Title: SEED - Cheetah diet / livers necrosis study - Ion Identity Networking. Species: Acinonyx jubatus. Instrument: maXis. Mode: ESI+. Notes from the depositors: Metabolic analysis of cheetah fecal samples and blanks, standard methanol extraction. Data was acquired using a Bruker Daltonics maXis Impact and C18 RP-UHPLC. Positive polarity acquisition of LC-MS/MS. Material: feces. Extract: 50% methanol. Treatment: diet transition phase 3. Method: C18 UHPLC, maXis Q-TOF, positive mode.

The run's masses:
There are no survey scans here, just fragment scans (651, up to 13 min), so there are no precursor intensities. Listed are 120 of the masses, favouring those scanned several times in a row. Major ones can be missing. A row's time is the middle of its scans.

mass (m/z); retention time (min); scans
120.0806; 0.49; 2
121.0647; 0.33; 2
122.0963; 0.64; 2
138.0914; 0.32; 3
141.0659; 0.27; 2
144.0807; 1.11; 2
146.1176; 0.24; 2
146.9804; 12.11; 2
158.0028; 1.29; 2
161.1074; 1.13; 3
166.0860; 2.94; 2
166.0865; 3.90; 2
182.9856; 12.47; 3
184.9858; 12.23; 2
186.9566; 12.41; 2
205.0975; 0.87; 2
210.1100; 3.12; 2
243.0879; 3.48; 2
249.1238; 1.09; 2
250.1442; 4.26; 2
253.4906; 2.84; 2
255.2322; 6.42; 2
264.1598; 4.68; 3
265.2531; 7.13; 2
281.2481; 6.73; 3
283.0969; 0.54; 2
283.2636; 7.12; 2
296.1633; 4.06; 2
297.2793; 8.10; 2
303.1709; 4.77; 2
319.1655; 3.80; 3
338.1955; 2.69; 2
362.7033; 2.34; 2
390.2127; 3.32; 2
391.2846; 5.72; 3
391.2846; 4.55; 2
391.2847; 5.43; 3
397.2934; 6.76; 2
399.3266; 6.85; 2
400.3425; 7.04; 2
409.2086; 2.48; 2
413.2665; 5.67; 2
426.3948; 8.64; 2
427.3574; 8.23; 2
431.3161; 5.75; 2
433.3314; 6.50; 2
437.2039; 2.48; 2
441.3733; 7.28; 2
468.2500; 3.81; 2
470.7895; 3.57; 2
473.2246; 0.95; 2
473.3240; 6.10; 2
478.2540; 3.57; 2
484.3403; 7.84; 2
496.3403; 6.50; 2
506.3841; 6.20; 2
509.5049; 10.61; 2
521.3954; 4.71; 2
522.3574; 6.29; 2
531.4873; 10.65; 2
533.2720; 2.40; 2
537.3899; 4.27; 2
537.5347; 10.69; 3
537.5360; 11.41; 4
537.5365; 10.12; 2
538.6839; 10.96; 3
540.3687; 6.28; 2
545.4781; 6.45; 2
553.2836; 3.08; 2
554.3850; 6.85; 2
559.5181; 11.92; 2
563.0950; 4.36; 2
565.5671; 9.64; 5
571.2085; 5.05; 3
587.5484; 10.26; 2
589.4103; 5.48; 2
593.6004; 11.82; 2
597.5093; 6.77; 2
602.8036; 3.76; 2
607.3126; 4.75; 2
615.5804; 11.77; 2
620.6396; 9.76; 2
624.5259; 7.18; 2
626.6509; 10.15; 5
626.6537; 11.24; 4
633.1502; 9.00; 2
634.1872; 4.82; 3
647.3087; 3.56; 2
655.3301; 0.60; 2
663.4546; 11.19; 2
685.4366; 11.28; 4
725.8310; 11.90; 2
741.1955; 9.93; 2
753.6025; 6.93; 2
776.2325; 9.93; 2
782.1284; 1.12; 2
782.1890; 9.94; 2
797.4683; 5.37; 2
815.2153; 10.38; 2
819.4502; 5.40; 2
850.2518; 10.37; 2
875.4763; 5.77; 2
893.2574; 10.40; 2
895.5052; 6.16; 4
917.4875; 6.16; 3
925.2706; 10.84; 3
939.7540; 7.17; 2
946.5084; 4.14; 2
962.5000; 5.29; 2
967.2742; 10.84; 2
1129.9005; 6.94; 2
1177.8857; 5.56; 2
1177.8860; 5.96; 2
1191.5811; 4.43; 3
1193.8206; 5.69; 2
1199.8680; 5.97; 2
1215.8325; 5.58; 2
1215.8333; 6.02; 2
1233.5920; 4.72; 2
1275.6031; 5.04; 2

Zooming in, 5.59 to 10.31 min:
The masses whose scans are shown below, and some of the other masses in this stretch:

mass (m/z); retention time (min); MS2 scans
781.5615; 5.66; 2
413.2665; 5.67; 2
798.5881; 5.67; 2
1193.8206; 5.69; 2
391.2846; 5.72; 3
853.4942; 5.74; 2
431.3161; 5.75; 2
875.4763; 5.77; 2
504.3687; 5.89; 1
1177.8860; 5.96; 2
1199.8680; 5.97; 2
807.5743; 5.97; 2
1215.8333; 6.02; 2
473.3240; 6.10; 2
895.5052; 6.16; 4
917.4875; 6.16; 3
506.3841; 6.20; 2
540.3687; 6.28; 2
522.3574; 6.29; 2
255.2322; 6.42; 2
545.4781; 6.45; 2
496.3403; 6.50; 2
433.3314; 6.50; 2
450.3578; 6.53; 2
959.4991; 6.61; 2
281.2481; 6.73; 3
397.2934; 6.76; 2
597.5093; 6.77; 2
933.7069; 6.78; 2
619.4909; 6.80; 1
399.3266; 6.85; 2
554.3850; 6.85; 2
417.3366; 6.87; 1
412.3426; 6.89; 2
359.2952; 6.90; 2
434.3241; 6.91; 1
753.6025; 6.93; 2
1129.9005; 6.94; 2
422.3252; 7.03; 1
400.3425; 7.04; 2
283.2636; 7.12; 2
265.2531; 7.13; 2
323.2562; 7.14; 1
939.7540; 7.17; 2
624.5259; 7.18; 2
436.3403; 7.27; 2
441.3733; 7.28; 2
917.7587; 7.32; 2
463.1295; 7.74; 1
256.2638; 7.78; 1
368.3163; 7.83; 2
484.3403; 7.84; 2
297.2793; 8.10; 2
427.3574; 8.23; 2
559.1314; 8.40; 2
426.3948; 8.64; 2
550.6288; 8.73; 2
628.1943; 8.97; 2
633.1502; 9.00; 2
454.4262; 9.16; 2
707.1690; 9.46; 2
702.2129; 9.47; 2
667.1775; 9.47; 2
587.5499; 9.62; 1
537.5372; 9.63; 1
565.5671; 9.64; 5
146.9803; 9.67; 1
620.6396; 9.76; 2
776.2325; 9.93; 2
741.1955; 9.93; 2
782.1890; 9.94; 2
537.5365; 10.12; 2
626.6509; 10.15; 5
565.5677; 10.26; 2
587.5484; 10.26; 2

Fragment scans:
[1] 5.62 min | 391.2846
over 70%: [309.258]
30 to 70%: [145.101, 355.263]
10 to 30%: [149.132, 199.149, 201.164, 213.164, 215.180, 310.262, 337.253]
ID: Level 2: 12-Ketolithocholic acid | C24H38O4 | [M+H]+ | CC(CCC(=O)O)C1CCC2C3CCC4CC(O)CCC4(C)C3CC(=O)C12C. (Steroids and steroid derivatives).
Peaks:
  355.263 C24H35O2+ (loss of 2 H2O)
  337.253 C24H33O+ (loss of 3 H2O)
  309.258 C23H33+
  215.180 C16H23+
  213.164 C16H21+
  201.164 C15H21+
  199.149 C15H19+
  149.132 C11H17+
  145.101 C11H13+

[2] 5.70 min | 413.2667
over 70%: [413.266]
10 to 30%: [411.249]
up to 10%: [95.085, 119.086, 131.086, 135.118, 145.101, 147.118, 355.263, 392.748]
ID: Appears at about the same time as scan 1, and together they fit one molecule, C24H38O4, as [M+H]+ there and [M+Na]+ here. So this ion is probably C24H38NaO4+.

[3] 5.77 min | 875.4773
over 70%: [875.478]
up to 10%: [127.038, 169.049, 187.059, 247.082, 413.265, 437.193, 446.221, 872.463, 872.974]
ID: Best ion formula, uncertain: C45H72NaO15+. A better scan would help confirm this. (p = 0.82).
Peaks:
  875.478 precursor
  437.193 C24H30NaO6+
  413.265 C24H38NaO4+
  247.082 C10H15O7+
  187.059 C8H11O5+
  169.049 C8H9O4+
  127.038 C6H7O3+

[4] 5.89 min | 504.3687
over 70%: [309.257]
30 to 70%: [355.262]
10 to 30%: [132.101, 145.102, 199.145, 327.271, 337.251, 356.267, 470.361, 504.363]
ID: By mass alone: 145.102 C11H13+.

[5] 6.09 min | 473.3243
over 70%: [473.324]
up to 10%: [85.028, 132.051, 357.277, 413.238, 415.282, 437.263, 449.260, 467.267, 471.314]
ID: Best ion formula, uncertain: C27H46NaO5+.

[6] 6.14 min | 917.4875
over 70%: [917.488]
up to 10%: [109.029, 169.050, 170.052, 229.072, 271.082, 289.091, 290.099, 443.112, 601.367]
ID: Best ion formula, uncertain: C47H74NaO16+. A better scan would help confirm this. (p = 0.81).
Peaks:
  917.488 precursor
  443.112 C26H19O7+
  290.099 C12H18O8+•
  289.091 C12H17O8+
  271.082 C12H15O7+
  109.029 C6H5O2+

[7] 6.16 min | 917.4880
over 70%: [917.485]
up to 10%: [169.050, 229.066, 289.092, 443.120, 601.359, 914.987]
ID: Best ion formula, uncertain: C47H74NaO16+. A better scan would help confirm this. (p = 0.72).
Peaks:
  917.485 precursor
  601.359 C31H53O11+
  289.092 C12H17O8+
  169.050 C8H9O4+

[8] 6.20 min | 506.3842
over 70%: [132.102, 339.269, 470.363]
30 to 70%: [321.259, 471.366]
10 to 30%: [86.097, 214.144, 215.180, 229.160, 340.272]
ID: [M+H]+ of C30H51NO5; probably leucinodeoxycholic acid, CC(C)CC(NC(=O)CCC(C)C1CCC2C3CCC4CC(O)CCC4(C)C3CC(O)C12C)C(=O)O or a near isomer. (p = 0.75). Likely class: Steroids and steroid derivatives.
Peaks:
  470.363 C30H48NO3+ (loss of 2 H2O)
  215.180 C16H23+
  214.144 C11H20NO3+
  132.102 C6H14NO2+
  86.097 C5H12N+

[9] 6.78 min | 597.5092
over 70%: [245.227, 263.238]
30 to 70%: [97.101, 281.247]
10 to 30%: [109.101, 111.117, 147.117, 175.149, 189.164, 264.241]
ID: Ion formula C36H69O6+; adduct and structure open. (p = 0.99). Likely class: Fatty Acyls.
Peaks:
  281.247 C18H33O2+
  245.227 C18H29+
  189.164 C14H21+
  175.149 C13H19+
  147.117 C11H15+
  111.117 C8H15+
  109.101 C8H13+
  97.101 C7H13+

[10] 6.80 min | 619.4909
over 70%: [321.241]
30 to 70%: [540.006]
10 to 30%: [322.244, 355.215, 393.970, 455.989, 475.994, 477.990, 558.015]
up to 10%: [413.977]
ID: Ion formula C36H68NaO6+; adduct and structure open. Much of the strong signal is not assigned to this ion.

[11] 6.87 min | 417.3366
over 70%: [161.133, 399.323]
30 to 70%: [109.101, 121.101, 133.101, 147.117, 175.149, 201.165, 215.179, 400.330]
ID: Ion formula C27H45O3+; adduct and structure open. (p = 1.00). Likely class: Steroids and steroid derivatives.
Peaks:
  215.179 C16H23+
  175.149 C13H19+
  161.133 C12H17+
  147.117 C11H15+
  133.101 C10H13+
  121.101 C9H13+
  109.101 C8H13+

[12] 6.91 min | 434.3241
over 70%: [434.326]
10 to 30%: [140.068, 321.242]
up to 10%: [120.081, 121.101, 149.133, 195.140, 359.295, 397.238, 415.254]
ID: A weak lead: FA 18:1;O amide of leucine, C24H45NO4, [M+Na]+. This ion alone may not settle the call. (p = 0.52).
Peaks:
  434.326 precursor
  359.295 C24H39O2+
  321.242 C20H33O3+
  149.133 C11H17+
  140.068 C5H11NNaO2+
  121.101 C9H13+
  120.081 C8H10N+

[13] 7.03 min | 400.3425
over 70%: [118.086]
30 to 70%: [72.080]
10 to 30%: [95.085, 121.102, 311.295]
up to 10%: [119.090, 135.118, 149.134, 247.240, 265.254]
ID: Formula candidates: C23H46NO4+, score 0.71. Assuming C23H46NO4+: fragments: 311.295 C20H39O2+, 121.102 C9H13+, 118.086 C5H12NO2+, 95.085 C7H11+, 72.080 C4H10N+.

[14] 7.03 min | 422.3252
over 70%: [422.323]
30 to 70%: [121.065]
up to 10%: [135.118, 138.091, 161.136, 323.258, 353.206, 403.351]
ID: Likely formula C23H45NO4 ([M+Na]+, ion C23H45NNaO4+). (p = 0.90). Likely class: Carboxylic acids and derivatives. This ion alone may not settle the call.
Peaks:
  422.323 precursor
  323.258 C20H35O3+
  138.091 C8H12NO+
  121.065 C8H9O+

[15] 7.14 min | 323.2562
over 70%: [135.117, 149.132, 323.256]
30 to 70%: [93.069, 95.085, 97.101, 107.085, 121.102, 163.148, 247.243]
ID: Best ion formula, uncertain: C18H36NaO3+. (p = 0.75).
Chance of each structure for C18H36O3 [M+Na]+:
  18-hydroxyoctadecanoic acid, O=C(O)CCCCCCCCCCCCCCCCCO 24%
  10(S)-Hydroxyoctadecanoic acid, CCCCCCCCC(O)CCCCCCCCC(=O)O 11%
  9-hydroxy-octadecanoate, CCCCCCCCCC(O)CCCCCCCC(=O)O 4%
  11-Hydroxystearic acid, CCCCCCCC(O)CCCCCCCCCC(=O)O 4%
  not listed 57%
Peaks:
  323.256 precursor
  163.148 C12H19+
  149.132 C11H17+
  135.117 C10H15+
  121.102 C9H13+
  107.085 C8H11+
  97.101 C7H13+
  95.085 C7H11+
  93.069 C7H9+

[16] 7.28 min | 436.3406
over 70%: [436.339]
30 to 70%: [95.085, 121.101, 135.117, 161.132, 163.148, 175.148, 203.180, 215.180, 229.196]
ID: Best ion formula, uncertain: C24H47NNaO4+. This ion alone may not settle the call. (p = 0.65).
Peaks:
  436.339 precursor
  229.196 C17H25+
  215.180 C16H23+
  203.180 C15H23+
  175.148 C13H19+
  163.148 C12H19+
  161.132 C12H17+
  135.117 C10H15+
  121.101 C9H13+
  95.085 C7H11+

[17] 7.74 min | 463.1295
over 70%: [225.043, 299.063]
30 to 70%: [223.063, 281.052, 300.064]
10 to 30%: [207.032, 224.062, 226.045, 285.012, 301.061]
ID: Not annotated.

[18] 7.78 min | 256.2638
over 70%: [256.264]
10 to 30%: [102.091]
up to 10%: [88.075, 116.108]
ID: [M+H]+ of C16H33NO; probably Palmitamide, CCCCCCCCCCCCCCCC(N)=O or a near isomer. (p = 0.77). Likely class: Fatty Acyls.
Peaks:
  256.264 precursor
  102.091 C5H12NO+
  88.075 C4H10NO+

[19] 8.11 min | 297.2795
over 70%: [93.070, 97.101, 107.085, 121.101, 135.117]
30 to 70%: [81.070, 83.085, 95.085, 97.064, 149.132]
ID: Likely formula C19H36O2 ([M+H]+, ion C19H37O2+). (p = 0.83). Likely class: Fatty Acyls.
Peaks:
  149.132 C11H17+
  135.117 C10H15+
  121.101 C9H13+
  107.085 C8H11+
  97.101 C7H13+
  97.064 C6H9O+
  95.085 C7H11+
  93.070 C7H9+
  83.085 C6H11+
  81.070 C6H9+

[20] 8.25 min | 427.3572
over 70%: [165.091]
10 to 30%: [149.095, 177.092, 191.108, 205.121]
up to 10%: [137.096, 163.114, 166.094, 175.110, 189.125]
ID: Likely formula C29H46O2 ([M+H]+, ion C29H47O2+). A better scan would help confirm this. (p = 0.70).
Peaks:
  165.091 C10H13O2+
  149.095 C10H13O+
  137.096 C9H13O+

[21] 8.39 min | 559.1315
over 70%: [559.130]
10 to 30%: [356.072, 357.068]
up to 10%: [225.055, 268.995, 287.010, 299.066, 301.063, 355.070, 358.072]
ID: Likely siloxane background ion. A better scan would help confirm this. (p = 0.93)

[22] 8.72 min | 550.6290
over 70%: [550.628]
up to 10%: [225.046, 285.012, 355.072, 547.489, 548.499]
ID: Likely siloxane background ion. A better scan would help confirm this. (p = 0.93)

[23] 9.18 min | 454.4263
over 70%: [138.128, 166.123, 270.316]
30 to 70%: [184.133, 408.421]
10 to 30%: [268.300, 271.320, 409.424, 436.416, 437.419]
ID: [M+H]+ of C28H55NO3; a weak lead is 10-(octadecylamino)-10-oxodecanoic acid, CCCCCCCCCCCCCCCCCCNC(=O)CCCCCCCCC(=O)O or something close to it. (p = 0.69). Likely class: Fatty Acyls.
Peaks:
  436.416 C28H54NO2+ (loss of H2O)
  408.421 C27H54NO+ (loss of CH2O2)
  270.316 C18H40N+
  268.300 C18H38N+
  184.133 C10H18NO2+
  166.123 C10H16NO+
  138.128 C9H16N+

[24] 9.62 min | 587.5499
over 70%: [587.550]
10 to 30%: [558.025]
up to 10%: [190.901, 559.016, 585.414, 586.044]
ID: Ion formula C36H72N2NaO2+; adduct and structure open. This ion alone may not settle the call.

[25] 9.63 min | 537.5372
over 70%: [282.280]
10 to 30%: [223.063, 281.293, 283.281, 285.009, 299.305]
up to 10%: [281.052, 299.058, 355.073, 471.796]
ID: Ion formula C34H69N2O2+; adduct and structure open. A better scan would help confirm this.

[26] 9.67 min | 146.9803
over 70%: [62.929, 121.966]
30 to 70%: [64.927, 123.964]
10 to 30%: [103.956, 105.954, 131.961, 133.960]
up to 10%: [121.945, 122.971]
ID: Likely inorganic or metal-containing ion. (p = 0.80)

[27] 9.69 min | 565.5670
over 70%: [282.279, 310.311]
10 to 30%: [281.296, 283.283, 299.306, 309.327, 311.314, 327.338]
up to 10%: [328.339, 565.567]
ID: [M+H]+ of C36H72N2O2; probably N-[2-(hexadecanoylamino)ethyl]octadecanamide, CCCCCCCCCCCCCCCCCC(=O)NCCNC(=O)CCCCCCCCCCCCCCC or a near isomer. (p = 0.73). Likely class: Fatty Acyls.
Peaks:
  565.567 precursor
  327.338 C20H43N2O+
  310.311 C20H40NO+
  309.327 C20H41N2+
  299.306 C18H39N2O+
  282.279 C18H36NO+
  281.296 C18H37N2+

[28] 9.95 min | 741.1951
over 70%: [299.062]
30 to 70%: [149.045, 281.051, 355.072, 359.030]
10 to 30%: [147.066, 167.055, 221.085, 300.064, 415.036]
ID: By mass alone: 149.045 C6H5N4O+, 147.066 C7H7N4+.

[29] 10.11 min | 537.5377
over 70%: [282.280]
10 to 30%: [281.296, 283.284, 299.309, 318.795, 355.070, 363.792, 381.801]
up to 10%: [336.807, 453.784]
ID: Ion formula C34H69N2O2+; adduct and structure open. A better scan would help confirm this.

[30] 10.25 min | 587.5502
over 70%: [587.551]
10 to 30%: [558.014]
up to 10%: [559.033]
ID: Ion formula C36H72N2NaO2+; adduct and structure open. This ion alone may not settle the call.

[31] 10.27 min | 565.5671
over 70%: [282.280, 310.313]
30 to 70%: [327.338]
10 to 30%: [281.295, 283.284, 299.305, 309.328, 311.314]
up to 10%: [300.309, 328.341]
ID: Best ion formula, uncertain: C36H73N2O2+. The call may need more than this one scan.

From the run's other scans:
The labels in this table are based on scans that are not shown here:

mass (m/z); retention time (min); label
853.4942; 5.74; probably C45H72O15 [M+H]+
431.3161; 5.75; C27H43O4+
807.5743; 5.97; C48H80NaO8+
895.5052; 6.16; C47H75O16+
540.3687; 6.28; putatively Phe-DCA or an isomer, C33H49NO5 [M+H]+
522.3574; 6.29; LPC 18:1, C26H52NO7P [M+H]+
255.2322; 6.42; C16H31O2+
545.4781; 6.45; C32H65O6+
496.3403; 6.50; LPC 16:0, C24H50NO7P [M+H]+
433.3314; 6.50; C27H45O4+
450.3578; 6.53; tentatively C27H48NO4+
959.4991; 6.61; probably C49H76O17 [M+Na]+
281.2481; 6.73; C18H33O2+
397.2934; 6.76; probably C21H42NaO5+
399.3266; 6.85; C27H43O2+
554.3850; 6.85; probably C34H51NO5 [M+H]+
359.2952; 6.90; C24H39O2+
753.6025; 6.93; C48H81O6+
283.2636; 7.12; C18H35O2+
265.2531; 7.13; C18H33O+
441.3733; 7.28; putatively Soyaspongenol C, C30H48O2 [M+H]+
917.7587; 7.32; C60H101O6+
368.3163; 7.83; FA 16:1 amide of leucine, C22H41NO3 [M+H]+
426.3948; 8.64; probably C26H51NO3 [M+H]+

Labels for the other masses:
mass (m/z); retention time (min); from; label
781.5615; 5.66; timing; probably [2M+H]+ of the molecule that gives 391.2846 (putatively 12-Ketolithocholic acid)
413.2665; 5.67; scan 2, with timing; probably [M+Na]+ of the molecule that gives 391.2846 (putatively 12-Ketolithocholic acid)
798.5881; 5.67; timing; probably [2M+NH4]+ of the molecule that gives 391.2846 (putatively 12-Ketolithocholic acid)
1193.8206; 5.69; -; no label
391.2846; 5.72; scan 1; putatively 12-Ketolithocholic acid, C24H38O4 [M+H]+
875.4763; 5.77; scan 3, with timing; probably [M+Na]+ of the molecule that gives 853.4942 (C45H72O15)
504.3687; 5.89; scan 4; no label
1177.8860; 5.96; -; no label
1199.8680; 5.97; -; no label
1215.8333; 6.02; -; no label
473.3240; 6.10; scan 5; tentatively C27H46NaO5+
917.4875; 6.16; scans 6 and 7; tentatively C47H74NaO16+
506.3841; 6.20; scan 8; likely leucinodeoxycholic acid or an isomer, C30H51NO5 [M+H]+
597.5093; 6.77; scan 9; C36H69O6+
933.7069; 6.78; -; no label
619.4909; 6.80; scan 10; probably C36H68NaO6+ (the spectrum may be mixed)
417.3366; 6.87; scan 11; C27H45O3+
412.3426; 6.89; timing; probably [M+H]+ of the molecule that gives 434.3241 (tentatively FA 18:1;O amide of leucine)
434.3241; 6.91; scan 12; tentatively FA 18:1;O amide of leucine, C24H45NO4 [M+Na]+
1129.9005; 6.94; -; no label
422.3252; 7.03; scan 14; probably C23H45NO4 [M+Na]+
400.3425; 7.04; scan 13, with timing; probably [M+H]+ of the molecule that gives 422.3252 (C23H45NO4)
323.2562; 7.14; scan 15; tentatively C18H36NaO3+
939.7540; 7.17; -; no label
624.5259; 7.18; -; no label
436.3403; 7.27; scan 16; tentatively C24H47NNaO4+
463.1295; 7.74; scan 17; no label
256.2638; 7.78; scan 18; likely Palmitamide or an isomer, C16H33NO [M+H]+, usually a lab contaminant
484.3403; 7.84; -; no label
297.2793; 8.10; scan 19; probably C19H36O2 [M+H]+
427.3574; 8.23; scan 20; probably C29H46O2 [M+H]+
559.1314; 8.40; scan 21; probably a siloxane background ion
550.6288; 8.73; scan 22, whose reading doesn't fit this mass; no label
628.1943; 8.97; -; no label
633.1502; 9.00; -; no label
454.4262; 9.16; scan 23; tentatively 10-(octadecylamino)-10-oxodecanoic acid or an isomer, C28H55NO3 [M+H]+, usually a lab contaminant
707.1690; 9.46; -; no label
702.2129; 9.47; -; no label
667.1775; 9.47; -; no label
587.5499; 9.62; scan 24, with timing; probably [M+Na]+ of the molecule that gives 565.5671 (likely N-[2-(hexadecanoylamino)ethyl]octadecanamide or an isomer), usually a lab contaminant
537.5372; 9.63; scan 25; probably C34H69N2O2+
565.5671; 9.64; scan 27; likely N-[2-(hexadecanoylamino)ethyl]octadecanamide or an isomer, C36H72N2O2 [M+H]+, usually a lab contaminant
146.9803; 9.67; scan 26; probably an inorganic or metal-containing ion
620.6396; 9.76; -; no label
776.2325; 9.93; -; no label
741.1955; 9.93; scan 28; no label
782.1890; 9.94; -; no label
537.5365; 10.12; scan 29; probably C34H69N2O2+
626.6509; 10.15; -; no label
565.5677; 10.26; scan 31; tentatively C36H73N2O2+
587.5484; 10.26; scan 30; probably C36H72N2NaO2+

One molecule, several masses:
- At 5.72 min, 4 masses probably come from one molecule, putatively 12-Ketolithocholic acid (C24H38O4): 391.2846 [M+H]+, 413.2665 [M+Na]+, 781.5615 [2M+H]+ and 798.5881 [2M+NH4]+.
- At 5.74 min, 2 masses probably come from one molecule, C45H72O15: 853.4942 [M+H]+ and 875.4763 [M+Na]+.
- At 6.91 min, 2 masses probably come from one molecule, tentatively FA 18:1;O amide of leucine (C24H45NO4): 434.3241 [M+Na]+ and 412.3426 [M+H]+.
- At 7.03 min, 2 masses probably come from one molecule, C23H45NO4: 422.3252 [M+Na]+ and 400.3425 [M+H]+.
- At 9.64 min, 2 masses probably come from one molecule, likely N-[2-(hexadecanoylamino)ethyl]octadecanamide or an isomer (C36H72N2O2), usually a lab contaminant: 565.5671 [M+H]+ and 587.5499 [M+Na]+.